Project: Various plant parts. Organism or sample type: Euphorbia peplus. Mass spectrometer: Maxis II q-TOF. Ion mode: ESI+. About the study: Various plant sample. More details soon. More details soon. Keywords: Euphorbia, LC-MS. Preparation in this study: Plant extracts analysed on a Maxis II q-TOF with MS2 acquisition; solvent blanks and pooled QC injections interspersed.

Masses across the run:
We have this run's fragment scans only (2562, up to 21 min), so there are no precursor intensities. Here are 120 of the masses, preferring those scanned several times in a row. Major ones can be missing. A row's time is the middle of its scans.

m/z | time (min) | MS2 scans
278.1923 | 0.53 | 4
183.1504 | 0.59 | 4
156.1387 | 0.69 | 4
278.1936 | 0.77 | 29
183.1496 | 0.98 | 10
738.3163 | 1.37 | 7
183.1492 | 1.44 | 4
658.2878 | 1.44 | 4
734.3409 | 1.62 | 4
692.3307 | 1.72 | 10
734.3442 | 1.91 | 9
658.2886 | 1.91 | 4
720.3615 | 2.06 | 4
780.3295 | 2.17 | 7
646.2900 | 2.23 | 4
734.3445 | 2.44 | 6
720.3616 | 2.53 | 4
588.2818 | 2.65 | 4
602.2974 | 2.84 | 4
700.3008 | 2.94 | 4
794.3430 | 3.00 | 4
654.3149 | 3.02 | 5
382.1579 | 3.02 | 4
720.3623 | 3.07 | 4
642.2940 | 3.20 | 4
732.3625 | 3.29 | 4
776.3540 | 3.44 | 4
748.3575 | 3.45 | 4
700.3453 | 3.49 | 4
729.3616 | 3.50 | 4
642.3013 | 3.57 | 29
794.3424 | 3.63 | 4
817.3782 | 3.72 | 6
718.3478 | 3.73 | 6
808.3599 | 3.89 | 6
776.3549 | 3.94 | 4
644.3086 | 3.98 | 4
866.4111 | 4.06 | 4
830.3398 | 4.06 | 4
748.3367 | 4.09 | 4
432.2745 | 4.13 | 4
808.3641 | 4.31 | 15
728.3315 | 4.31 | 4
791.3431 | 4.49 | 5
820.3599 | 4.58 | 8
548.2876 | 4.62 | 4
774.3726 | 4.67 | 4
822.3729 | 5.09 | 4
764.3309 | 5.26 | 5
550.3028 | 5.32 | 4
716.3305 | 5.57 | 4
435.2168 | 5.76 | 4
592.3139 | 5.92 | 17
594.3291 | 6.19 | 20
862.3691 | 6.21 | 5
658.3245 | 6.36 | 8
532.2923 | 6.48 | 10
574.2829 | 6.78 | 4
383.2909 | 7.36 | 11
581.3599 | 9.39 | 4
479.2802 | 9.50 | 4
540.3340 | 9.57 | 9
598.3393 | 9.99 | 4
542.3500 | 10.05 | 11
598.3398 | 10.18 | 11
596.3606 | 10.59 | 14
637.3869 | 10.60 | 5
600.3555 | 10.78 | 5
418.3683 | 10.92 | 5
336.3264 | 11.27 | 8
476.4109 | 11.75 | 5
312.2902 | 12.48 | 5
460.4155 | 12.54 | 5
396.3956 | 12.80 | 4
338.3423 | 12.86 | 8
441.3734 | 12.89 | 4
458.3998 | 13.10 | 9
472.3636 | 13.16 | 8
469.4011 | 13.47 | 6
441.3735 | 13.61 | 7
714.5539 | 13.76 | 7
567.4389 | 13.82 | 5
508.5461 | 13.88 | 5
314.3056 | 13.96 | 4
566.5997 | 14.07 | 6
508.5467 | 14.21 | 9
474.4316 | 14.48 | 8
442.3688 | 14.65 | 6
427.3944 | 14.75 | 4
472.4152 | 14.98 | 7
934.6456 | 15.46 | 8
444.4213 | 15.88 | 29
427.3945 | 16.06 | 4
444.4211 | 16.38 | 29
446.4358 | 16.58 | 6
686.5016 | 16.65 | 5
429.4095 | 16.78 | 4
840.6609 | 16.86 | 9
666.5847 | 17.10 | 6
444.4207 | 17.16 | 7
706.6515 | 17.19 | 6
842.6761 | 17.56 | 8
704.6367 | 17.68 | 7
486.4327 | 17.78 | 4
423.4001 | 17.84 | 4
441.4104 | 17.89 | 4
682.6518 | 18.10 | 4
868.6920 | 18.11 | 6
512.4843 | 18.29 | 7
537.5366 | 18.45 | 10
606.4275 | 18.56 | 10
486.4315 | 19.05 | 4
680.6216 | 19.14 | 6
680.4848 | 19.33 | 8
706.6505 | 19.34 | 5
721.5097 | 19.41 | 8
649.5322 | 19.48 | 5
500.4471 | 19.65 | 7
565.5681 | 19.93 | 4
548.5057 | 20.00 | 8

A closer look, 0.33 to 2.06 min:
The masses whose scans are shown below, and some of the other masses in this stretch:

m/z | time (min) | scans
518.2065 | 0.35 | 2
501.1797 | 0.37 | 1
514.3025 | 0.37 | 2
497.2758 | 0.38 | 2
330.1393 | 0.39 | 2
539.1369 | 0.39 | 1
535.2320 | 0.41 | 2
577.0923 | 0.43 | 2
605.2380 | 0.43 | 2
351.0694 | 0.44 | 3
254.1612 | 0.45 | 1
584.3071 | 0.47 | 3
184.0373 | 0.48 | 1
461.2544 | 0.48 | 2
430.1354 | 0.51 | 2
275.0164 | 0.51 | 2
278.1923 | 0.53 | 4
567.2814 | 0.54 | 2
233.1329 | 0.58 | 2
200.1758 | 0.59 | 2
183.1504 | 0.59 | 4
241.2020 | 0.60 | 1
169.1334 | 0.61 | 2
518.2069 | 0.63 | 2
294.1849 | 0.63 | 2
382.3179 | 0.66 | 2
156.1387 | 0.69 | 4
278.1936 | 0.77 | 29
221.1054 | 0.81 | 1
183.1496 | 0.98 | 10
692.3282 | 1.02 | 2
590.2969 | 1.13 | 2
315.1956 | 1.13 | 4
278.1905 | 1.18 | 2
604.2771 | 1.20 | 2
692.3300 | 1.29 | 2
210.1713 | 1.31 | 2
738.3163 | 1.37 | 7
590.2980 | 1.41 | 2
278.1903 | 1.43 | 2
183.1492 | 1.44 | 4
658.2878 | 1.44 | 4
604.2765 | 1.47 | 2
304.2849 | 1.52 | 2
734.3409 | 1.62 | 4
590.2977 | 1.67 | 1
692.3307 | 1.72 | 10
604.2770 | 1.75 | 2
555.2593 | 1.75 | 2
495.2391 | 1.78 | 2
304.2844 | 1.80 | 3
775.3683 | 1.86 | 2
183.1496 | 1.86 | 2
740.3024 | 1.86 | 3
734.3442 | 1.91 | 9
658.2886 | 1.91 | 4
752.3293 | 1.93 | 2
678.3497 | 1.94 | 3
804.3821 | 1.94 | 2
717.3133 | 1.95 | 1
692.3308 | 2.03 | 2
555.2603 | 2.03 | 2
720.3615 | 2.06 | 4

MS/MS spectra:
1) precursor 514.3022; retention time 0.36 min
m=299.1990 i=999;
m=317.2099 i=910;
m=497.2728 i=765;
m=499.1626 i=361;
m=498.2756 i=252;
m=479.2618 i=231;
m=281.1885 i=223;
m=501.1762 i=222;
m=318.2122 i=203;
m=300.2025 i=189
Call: Ion C26H44NO9+, likely [M+NH4]+ of C26H40O9; structure open.
Assigned peaks:
- 497.2728 = C26H41O9+ (NH3 lost)
- 479.2618 = C26H39O8+ (H2O + NH3 lost)
- 317.2099 = C20H29O3+ (C6H15NO6 lost)
- 281.1885 = C20H25O+

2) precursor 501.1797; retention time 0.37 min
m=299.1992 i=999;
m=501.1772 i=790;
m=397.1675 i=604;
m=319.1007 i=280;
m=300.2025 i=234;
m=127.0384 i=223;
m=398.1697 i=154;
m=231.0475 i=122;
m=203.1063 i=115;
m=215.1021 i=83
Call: Ranked ion formulas (unconfirmed): C23H35O8P2+ 0.25.

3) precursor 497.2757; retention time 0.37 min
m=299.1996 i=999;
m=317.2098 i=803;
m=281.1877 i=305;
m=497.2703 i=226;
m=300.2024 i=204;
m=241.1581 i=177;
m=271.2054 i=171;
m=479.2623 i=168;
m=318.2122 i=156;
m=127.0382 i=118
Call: Appears at about the same time as scan 1, and the two masses fit one molecule, C26H40O9, as [M+NH4]+ there and [M+H]+ here. That would make the ion C26H41O9+.
Assigned peaks:
- 497.2703 = precursor
- 479.2623 = C26H39O8+ (H2O lost)
- 317.2098 = C20H29O3+ (C6H12O6 lost)
- 299.1996 = C20H27O2+ (C6H14O7 lost)
- 271.2054 = C19H27O+
- 241.1581 = C17H21O+
- 127.0382 = C6H7O3+

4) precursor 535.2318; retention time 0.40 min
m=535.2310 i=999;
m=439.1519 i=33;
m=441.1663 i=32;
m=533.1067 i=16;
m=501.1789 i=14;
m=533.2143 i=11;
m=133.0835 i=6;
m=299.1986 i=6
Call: Comes out with scan 1, and the two masses fit one molecule, C26H40O9, as [M+NH4]+ there and [M+K]+ here. The ion is then C26H40KO9+.
Assigned peaks:
- 535.2310 = precursor
- 441.1663 = C23H30KO6+
- 439.1519 = C23H28KO6+

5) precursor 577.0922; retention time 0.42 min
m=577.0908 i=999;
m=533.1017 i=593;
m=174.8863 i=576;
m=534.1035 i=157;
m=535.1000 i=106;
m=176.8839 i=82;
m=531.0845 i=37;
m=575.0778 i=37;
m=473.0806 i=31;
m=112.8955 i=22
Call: Tentative composition C27H22NaO13+.

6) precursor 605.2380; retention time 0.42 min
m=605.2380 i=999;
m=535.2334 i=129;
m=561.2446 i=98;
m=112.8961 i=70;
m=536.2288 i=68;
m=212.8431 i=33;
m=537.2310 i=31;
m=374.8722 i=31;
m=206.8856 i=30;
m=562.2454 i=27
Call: The ion is C29H42KO11+. This ion alone may not settle the call.

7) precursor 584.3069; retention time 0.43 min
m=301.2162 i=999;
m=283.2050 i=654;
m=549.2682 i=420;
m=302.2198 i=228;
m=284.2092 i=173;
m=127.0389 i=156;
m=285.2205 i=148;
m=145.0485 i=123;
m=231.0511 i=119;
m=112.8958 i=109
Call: Ion C29H46NO11+, likely [M+NH4]+ of C29H42O11; structure open.
Assigned peaks:
- 549.2682 = C29H41O10+ (H2O + NH3 lost)
- 301.2162 = C20H29O2+
- 285.2205 = C20H29O+
- 283.2050 = C20H27O+
- 231.0511 = C9H11O7+
- 145.0485 = C6H9O4+
- 127.0389 = C6H7O3+

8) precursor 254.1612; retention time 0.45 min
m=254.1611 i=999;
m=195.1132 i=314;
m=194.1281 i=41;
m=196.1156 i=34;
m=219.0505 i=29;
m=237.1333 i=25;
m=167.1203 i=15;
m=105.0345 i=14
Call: Tentatively Verpacamide A, NC(N)=NCCCC1NC(=O)C2CCCN2C1=O or a related isomer (C11H19N5O2, [M+H]+). Class: Carboxylic acids and derivatives.
Assigned peaks:
- 254.1611 = precursor
- 237.1333 = C11H17N4O2+ (NH3 lost)
- 195.1132 = C10H15N2O2+ (CH5N3 lost)
- 194.1281 = C10H16N3O+ (CH4N2O lost)
- 105.0345 = C7H5O+ (C4H15N5O lost)

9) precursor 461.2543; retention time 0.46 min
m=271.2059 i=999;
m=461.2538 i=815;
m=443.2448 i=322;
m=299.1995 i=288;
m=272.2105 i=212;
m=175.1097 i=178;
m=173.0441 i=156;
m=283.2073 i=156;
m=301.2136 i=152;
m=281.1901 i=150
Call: Tentative composition C26H37O7+.
Assigned peaks:
- 461.2538 = precursor
- 443.2448 = C26H35O6+ (H2O lost)
- 301.2136 = C20H29O2+ (C6H8O5 lost)
- 299.1995 = C20H27O2+ (C6H10O5 lost)
- 283.2073 = C20H27O+ (C6H10O6 lost)
- 281.1901 = C20H25O+ (C6H12O6 lost)
- 271.2059 = C19H27O+ (C7H10O6 lost)
- 175.1097 = C12H15O+
- 173.0441 = C7H9O5+

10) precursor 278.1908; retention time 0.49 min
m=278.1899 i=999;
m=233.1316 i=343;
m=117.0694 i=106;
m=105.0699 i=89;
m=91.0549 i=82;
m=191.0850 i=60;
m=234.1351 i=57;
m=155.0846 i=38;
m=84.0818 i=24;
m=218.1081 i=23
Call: Tentative composition C20H24N+. A better scan would help confirm this.
Assigned peaks:
- 278.1899 = precursor
- 233.1316 = C18H17+ (C2H7N lost)
- 191.0850 = C15H11+ (C5H13N lost)
- 155.0846 = C12H11+ (C8H13N lost)
- 117.0694 = C9H9+ (C11H15N lost)
- 105.0699 = C8H9+ (C12H15N lost)
- 91.0549 = C7H7+ (C13H17N lost)
- 84.0818 = C5H10N+ (C15H14 lost)

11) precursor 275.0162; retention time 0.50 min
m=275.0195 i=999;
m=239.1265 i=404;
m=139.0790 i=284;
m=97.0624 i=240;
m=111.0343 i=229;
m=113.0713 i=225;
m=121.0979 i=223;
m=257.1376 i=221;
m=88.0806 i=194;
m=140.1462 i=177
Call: No annotation.

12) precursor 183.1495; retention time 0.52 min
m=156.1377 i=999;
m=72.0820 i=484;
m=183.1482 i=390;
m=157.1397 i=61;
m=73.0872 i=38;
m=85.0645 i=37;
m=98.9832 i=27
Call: Ion C10H19N2O+, likely [M+H]+ of C10H18N2O; structure open.
Ranked candidates:
- N-(1-cyano-2-methylpropyl)-3-methylbutanamide, CC(C)CC(=O)NC(C#N)C(C)C as [M+H]+, p=8%
- Valrocemide, CCCC(CCC)C(=O)NCC(N)=O as [M+H-H2O]+, p=4%
- N-(1-cyano-2-methylpropyl)-2,2-dimethylpropanamide, CC(C)C(C#N)NC(=O)C(C)(C)C as [M+H]+, p=4%
- other, p=84%
Assigned peaks:
- 183.1482 = precursor
- 156.1377 = C9H18NO+ (HCN lost)
- 72.0820 = C4H10N+ (C6H9NO lost)

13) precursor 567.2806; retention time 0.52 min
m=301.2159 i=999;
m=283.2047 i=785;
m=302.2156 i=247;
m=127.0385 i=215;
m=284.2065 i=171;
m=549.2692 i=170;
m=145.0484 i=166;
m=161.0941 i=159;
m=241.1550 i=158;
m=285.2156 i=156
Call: Comes out with scan 7, and together they fit one molecule, C29H42O11, as [M+NH4]+ there and [M+H]+ here. So this ion is probably C29H43O11+.
Assigned peaks:
- 549.2692 = C29H41O10+ (H2O lost)
- 301.2159 = C20H29O2+
- 283.2047 = C20H27O+
- 161.0941 = C11H13O+
- 145.0484 = C6H9O4+
- 127.0385 = C6H7O3+

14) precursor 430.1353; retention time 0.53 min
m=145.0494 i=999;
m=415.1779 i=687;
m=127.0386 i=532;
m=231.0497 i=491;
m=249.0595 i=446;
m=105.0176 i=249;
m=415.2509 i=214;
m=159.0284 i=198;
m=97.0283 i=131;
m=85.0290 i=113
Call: Ion C18H24NO11+, likely [M+NH4]+ of C18H20O11; structure open.
Assigned peaks:
- 249.0595 = C9H13O8+ (C9H11NO3 lost)
- 231.0497 = C9H11O7+ (C9H13NO4 lost)
- 159.0284 = C6H7O5+
- 145.0494 = C6H9O4+
- 127.0386 = C6H7O3+
- 105.0176 = C3H5O4+
- 97.0283 = C5H5O2+
- 85.0290 = C4H5O2+

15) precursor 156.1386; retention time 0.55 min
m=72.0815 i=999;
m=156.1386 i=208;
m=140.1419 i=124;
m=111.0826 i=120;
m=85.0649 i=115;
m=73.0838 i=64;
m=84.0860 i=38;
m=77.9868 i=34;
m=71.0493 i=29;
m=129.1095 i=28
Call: The ion is C9H18NO+.
Assigned peaks:
- 156.1386 = precursor
- 85.0649 = C5H9O+ (C4H9N lost)
- 72.0815 = C4H10N+ (C5H8O lost)

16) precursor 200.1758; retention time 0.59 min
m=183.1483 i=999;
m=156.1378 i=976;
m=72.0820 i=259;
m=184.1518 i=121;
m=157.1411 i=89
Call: Appears at about the same time as scan 12, and together they fit one molecule, C10H18N2O, as [M+H]+ there and [M+NH4]+ here. That would make the ion C10H22N3O+.
Ranked candidates for C10H18N2O [M+NH4]+:
- N-(1-cyano-2-methylpropyl)-2,2-dimethylpropanamide, CC(C)C(C#N)NC(=O)C(C)(C)C, p=16%
- N-(2-cyanobutan-2-yl)-2,2-dimethylpropanamide, CCC(C)(C#N)NC(=O)C(C)(C)C, p=10%
- N-(1-cyanobutyl)-2,2-dimethylpropanamide, CCCC(C#N)NC(=O)C(C)(C)C, p=6%
- N-(1-cyano-2-methylpropyl)-3-methylbutanamide, CC(C)CC(=O)NC(C#N)C(C)C, p=5%
- other, p=63%
Assigned peaks:
- 183.1483 = C10H19N2O+ (NH3 lost)
- 156.1378 = C9H18NO+ (CH4N2 lost)
- 72.0820 = C4H10N+ (C6H12N2O lost)

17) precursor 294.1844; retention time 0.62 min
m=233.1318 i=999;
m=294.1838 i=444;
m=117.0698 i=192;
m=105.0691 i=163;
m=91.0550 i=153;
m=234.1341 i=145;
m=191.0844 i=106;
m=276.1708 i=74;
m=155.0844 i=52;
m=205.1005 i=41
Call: The ion is C20H24NO+. Class: Dibenzocycloheptenes.
Assigned peaks:
- 294.1838 = precursor
- 276.1708 = C20H22N+ (H2O lost)
- 233.1318 = C18H17+ (C2H7NO lost)
- 205.1005 = C16H13+ (C4H11NO lost)
- 191.0844 = C15H11+ (C5H13NO lost)
- 155.0844 = C12H11+ (C8H13NO lost)
- 117.0698 = C9H9+ (C11H15NO lost)
- 105.0691 = C8H9+ (C12H15NO lost)
- 91.0550 = C7H7+

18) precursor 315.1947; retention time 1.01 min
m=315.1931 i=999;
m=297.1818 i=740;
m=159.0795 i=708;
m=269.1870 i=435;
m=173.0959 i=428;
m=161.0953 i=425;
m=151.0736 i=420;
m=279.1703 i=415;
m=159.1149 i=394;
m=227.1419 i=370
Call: The ion is C20H27O3+.
Assigned peaks:
- 315.1931 = precursor
- 297.1818 = C20H25O2+ (H2O lost)
- 279.1703 = C20H23O+ (2 H2O lost)
- 269.1870 = C19H25O+ (CH2O2 lost)
- 227.1419 = C16H19O+ (C4H8O2 lost)
- 173.0959 = C12H13O+ (C8H14O2 lost)
- 161.0953 = C11H13O+ (C9H14O2 lost)
- 159.1149 = C12H15+ (C8H12O3 lost)
- 159.0795 = C11H11O+ (C9H16O2 lost)
- 151.0736 = C9H11O2+ (C11H16O lost)

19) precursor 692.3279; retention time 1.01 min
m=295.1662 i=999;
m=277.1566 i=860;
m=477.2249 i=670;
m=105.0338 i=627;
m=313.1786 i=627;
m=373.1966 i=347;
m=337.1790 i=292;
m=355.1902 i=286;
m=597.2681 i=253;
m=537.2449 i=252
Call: The ion is C35H50NO13+. Class: Prenol lipids.
Assigned peaks:
- 597.2681 = C33H41O10+
- 355.1902 = C22H27O4+
- 337.1790 = C22H25O3+
- 313.1786 = C20H25O3+
- 295.1662 = C20H23O2+
- 277.1566 = C20H21O+
- 105.0338 = C7H5O+

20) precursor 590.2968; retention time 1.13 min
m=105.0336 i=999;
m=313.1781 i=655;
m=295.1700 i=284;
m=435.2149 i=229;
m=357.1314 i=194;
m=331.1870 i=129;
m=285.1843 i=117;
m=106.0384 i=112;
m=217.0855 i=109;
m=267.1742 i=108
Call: Ion C31H44NO10+, likely [M+NH4]+ of C31H40O10; structure open. Class: Prenol lipids.
Assigned peaks:
- 357.1314 = C20H21O6+
- 331.1870 = C20H27O4+
- 313.1781 = C20H25O3+
- 295.1700 = C20H23O2+
- 285.1843 = C19H25O2+
- 267.1742 = C19H23O+
- 217.0855 = C13H13O3+
- 105.0336 = C7H5O+

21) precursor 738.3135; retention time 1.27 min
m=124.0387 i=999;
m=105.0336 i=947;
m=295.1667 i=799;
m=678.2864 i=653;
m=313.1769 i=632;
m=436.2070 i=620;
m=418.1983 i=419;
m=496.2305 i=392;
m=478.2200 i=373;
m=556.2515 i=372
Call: Ion C39H48NO13+, likely [M+H]+ of C39H47NO13; structure open.
Assigned peaks:
- 678.2864 = C37H44NO11+ (C2H4O2 lost)
- 496.2305 = C28H34NO7+
- 478.2200 = C28H32NO6+
- 418.1983 = C26H28NO4+
- 313.1769 = C20H25O3+
- 295.1667 = C20H23O2+
- 124.0387 = C6H6NO2+
- 105.0336 = C7H5O+

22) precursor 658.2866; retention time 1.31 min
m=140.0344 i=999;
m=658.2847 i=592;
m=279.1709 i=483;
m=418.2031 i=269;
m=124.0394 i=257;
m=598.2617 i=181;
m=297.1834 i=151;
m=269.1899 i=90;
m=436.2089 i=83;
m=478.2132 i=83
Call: Ion C34H44NO12+, likely [M+H]+ of C34H43NO12; structure open.
Assigned peaks:
- 658.2847 = precursor
- 598.2617 = C32H40NO10+ (C2H4O2 lost)
- 436.2089 = C26H30NO5+
- 297.1834 = C20H25O2+
- 279.1709 = C20H23O+
- 269.1899 = C19H25O+
- 140.0344 = C6H6NO3+
- 124.0394 = C6H6NO2+

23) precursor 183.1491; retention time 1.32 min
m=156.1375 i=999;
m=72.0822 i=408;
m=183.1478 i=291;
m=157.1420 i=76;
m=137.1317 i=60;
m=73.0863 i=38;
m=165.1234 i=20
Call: Ion C10H19N2O+, likely [M+H]+ of C10H18N2O; structure open.
Ranked candidates:
- N-(1-cyano-2-methylpropyl)-3-methylbutanamide, CC(C)CC(=O)NC(C#N)C(C)C as [M+H]+, p=8%
- Valrocemide, CCCC(CCC)C(=O)NCC(N)=O as [M+H-H2O]+, p=4%
- N-(1-cyano-2-methylpropyl)-2,2-dimethylpropanamide, CC(C)C(C#N)NC(=O)C(C)(C)C as [M+H]+, p=4%
- other, p=84%
Assigned peaks:
- 183.1478 = precursor
- 156.1375 = C9H18NO+ (HCN lost)
- 72.0822 = C4H10N+ (C6H9NO lost)

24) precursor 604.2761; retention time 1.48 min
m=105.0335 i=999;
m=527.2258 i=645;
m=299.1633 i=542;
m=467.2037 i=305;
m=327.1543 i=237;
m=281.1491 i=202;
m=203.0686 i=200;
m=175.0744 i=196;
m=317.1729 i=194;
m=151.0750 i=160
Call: The ion is C31H42NO11+.
Assigned peaks:
- 527.2258 = C29H35O9+ (C2H7NO2 lost)
- 467.2037 = C27H31O7+ (C4H11NO4 lost)
- 327.1543 = C20H23O4+
- 317.1729 = C19H25O4+
- 299.1633 = C19H23O3+
- 203.0686 = C12H11O3+
- 175.0744 = C11H11O2+
- 151.0750 = C9H11O2+
- 105.0335 = C7H5O+

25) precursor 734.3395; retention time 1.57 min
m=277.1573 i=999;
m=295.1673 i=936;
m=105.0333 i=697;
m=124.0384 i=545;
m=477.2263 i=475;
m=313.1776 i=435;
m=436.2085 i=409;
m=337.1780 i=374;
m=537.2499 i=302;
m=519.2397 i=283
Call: The ion is C37H52NO14+.
Assigned peaks:
- 519.2397 = C24H39O12+
- 436.2085 = C26H30NO5+
- 337.1780 = C22H25O3+
- 313.1776 = C20H25O3+
- 295.1673 = C20H23O2+
- 277.1573 = C20H21O+
- 105.0333 = C7H5O+

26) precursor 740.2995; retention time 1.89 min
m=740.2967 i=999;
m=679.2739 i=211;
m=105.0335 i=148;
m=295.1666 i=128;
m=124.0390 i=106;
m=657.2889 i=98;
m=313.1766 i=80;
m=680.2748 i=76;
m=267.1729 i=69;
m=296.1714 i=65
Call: Ranked ion formulas (unconfirmed): C31H50NO19+ 0.36.

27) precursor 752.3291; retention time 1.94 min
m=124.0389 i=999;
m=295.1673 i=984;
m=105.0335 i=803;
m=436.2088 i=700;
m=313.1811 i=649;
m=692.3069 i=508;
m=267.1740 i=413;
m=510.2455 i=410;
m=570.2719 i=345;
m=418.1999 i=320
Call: Precursor loses C2H4O2 to 692.3069. Ranked ion formulas (unconfirmed): C33H54NO18+ 0.20.

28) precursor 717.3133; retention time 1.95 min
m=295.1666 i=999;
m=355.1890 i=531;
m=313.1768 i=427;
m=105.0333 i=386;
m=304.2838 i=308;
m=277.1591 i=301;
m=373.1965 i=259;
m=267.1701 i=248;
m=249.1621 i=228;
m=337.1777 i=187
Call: Tentative composition C37H49O14+.
Ranked candidates for C37H48O14 [M+H]+:
- C=C1C(OC2OC(CO)C(O)C(O)C2O)CCC2(C)C(OC(C)=O)C(OC(=O)c3ccccc3)C3=C(C)C(=O)CC3(C(C)(C)O)C(OC(C)=O)C12, p=14%
- other, p=86%
Assigned peaks:
- 355.1890 = C22H27O4+
- 337.1777 = C22H25O3+
- 313.1768 = C20H25O3+
- 295.1666 = C20H23O2+
- 277.1591 = C20H21O+
- 249.1621 = C19H21+
- 105.0333 = C7H5O+

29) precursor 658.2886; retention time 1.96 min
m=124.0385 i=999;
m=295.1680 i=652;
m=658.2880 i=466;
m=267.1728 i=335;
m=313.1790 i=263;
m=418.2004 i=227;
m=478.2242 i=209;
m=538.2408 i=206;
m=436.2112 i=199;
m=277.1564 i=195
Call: Ion C34H44NO12+, likely [M+H]+ of C34H43NO12; structure open.
Assigned peaks:
- 658.2880 = precursor
- 538.2408 = C30H36NO8+ (C4H8O4 lost)
- 418.2004 = C26H28NO4+
- 313.1790 = C20H25O3+
- 295.1680 = C20H23O2+
- 277.1564 = C20H21O+
- 267.1728 = C19H23O+
- 124.0385 = C6H6NO2+

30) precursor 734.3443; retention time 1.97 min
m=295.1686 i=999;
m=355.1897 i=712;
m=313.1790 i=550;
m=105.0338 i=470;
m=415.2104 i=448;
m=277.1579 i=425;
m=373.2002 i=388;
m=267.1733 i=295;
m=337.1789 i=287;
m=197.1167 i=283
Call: Ion C37H52NO14+, likely [M+NH4]+ of C37H48O14; structure open.
Assigned peaks:
- 415.2104 = C24H31O6+
- 373.2002 = C22H29O5+
- 355.1897 = C22H27O4+
- 337.1789 = C22H25O3+
- 313.1790 = C20H25O3+
- 295.1686 = C20H23O2+
- 277.1579 = C20H21O+
- 267.1733 = C19H23O+
- 197.1167 = C11H17O3+
- 105.0338 = C7H5O+

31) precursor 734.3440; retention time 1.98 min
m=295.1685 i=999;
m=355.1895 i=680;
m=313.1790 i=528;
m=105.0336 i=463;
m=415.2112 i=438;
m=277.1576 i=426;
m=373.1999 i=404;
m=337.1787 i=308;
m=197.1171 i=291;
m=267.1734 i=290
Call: Ion C37H52NO14+, likely [M+NH4]+ of C37H48O14; structure open.
Assigned peaks:
- 373.1999 = C22H29O5+
- 355.1895 = C22H27O4+
- 337.1787 = C22H25O3+
- 313.1790 = C20H25O3+
- 295.1685 = C20H23O2+
- 277.1576 = C20H21O+
- 267.1734 = C19H23O+
- 197.1171 = C11H17O3+
- 105.0336 = C7H5O+

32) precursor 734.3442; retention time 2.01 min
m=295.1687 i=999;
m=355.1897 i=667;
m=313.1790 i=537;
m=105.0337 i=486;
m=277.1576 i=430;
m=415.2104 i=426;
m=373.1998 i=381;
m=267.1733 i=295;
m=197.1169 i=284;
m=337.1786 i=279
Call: Ion C37H52NO14+, likely [M+NH4]+ of C37H48O14; structure open.
Assigned peaks:
- 415.2104 = C24H31O6+
- 373.1998 = C22H29O5+
- 355.1897 = C22H27O4+
- 337.1786 = C22H25O3+
- 313.1790 = C20H25O3+
- 295.1687 = C20H23O2+
- 277.1576 = C20H21O+
- 267.1733 = C19H23O+
- 197.1169 = C11H17O3+
- 105.0337 = C7H5O+

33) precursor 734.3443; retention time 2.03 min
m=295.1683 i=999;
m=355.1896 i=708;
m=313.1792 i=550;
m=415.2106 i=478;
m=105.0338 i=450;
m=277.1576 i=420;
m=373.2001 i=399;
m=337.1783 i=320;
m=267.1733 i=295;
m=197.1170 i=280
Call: Ion C37H52NO14+, likely [M+NH4]+ of C37H48O14; structure open.
Assigned peaks:
- 415.2106 = C24H31O6+
- 373.2001 = C22H29O5+
- 355.1896 = C22H27O4+
- 337.1783 = C22H25O3+
- 313.1792 = C20H25O3+
- 295.1683 = C20H23O2+
- 277.1576 = C20H21O+
- 267.1733 = C19H23O+
- 197.1170 = C11H17O3+
- 105.0338 = C7H5O+

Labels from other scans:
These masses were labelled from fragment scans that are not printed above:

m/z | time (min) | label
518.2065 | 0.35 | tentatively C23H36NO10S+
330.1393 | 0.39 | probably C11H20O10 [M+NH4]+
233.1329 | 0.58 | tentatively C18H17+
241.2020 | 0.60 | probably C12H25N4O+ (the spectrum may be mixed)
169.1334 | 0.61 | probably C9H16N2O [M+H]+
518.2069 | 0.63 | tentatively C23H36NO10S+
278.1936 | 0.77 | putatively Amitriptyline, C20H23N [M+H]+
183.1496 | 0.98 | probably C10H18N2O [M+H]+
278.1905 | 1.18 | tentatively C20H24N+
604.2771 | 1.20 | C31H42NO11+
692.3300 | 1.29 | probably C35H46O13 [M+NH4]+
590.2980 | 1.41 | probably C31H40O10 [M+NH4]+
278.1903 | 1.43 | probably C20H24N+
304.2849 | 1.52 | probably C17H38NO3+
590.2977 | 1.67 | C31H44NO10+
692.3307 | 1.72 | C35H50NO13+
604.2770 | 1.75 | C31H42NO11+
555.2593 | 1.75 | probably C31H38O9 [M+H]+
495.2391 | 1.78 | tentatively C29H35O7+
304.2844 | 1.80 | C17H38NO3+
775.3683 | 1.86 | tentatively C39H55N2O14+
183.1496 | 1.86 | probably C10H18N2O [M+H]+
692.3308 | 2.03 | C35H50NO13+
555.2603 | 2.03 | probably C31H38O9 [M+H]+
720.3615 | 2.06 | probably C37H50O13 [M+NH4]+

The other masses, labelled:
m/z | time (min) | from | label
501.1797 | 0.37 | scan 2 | not assigned
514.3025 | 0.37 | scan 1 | probably C26H40O9 [M+NH4]+
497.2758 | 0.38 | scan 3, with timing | probably [M+H]+ of the molecule that gives 514.3025 (C26H40O9)
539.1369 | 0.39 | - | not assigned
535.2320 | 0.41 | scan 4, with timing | probably [M+K]+ of the molecule that gives 514.3025 (C26H40O9)
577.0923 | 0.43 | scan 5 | tentatively C27H22NaO13+
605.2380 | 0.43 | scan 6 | probably C29H42KO11+
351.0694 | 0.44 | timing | probably [M+K]+ of the molecule that gives 330.1393 (C11H20O10)
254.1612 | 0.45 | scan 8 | tentatively Verpacamide A or an isomer, C11H19N5O2 [M+H]+
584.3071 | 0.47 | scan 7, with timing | probably [M+NH4]+ of the molecule that gives 567.2814 (C29H42O11)
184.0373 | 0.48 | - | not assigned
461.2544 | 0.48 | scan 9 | tentatively C26H37O7+
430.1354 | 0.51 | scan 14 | probably C18H20O11 [M+NH4]+
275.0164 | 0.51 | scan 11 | not assigned
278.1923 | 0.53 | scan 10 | tentatively C20H24N+
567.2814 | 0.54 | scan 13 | probably C29H42O11 [M+H]+
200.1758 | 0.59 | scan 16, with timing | probably [M+NH4]+ of the molecule that gives 183.1504 (C10H18N2O)
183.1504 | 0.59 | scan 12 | probably C10H18N2O [M+H]+
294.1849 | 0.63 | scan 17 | C20H24NO+
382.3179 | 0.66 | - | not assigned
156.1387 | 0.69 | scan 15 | C9H18NO+
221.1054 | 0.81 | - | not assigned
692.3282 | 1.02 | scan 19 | C35H50NO13+
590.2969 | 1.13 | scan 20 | probably C31H40O10 [M+NH4]+
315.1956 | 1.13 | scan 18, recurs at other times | C20H27O3+ (perhaps background, or a peak's tail)
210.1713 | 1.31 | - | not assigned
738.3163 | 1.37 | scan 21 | probably C39H47NO13 [M+H]+
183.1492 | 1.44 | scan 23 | probably C10H18N2O [M+H]+
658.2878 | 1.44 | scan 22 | probably C34H43NO12 [M+H]+
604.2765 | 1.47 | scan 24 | C31H42NO11+
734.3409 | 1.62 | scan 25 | C37H52NO14+
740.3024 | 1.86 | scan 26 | not assigned
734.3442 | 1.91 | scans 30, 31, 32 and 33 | probably C37H48O14 [M+NH4]+
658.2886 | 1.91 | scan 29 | probably C34H43NO12 [M+H]+
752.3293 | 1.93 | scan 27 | not assigned
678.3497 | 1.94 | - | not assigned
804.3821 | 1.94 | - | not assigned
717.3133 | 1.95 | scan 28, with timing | probably [M+H]+ of the molecule that gives 734.3442 (C37H48O14)

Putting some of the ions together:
- At 0.37 min, 3 masses probably come from one molecule, C26H40O9: 514.3025 [M+NH4]+, 497.2758 [M+H]+ and 535.2320 [M+K]+.
- At 0.39 min, 2 masses probably come from one molecule, C11H20O10: 330.1393 [M+NH4]+ and 351.0694 [M+K]+.
- At 0.54 min, 2 masses probably come from one molecule, C29H42O11: 567.2814 [M+H]+ and 584.3071 [M+NH4]+.
- At 0.59 min, 2 masses probably come from one molecule, C10H18N2O: 183.1504 [M+H]+ and 200.1758 [M+NH4]+.
- At 1.91 min, 2 masses probably come from one molecule, C37H48O14: 734.3442 [M+NH4]+ and 717.3133 [M+H]+.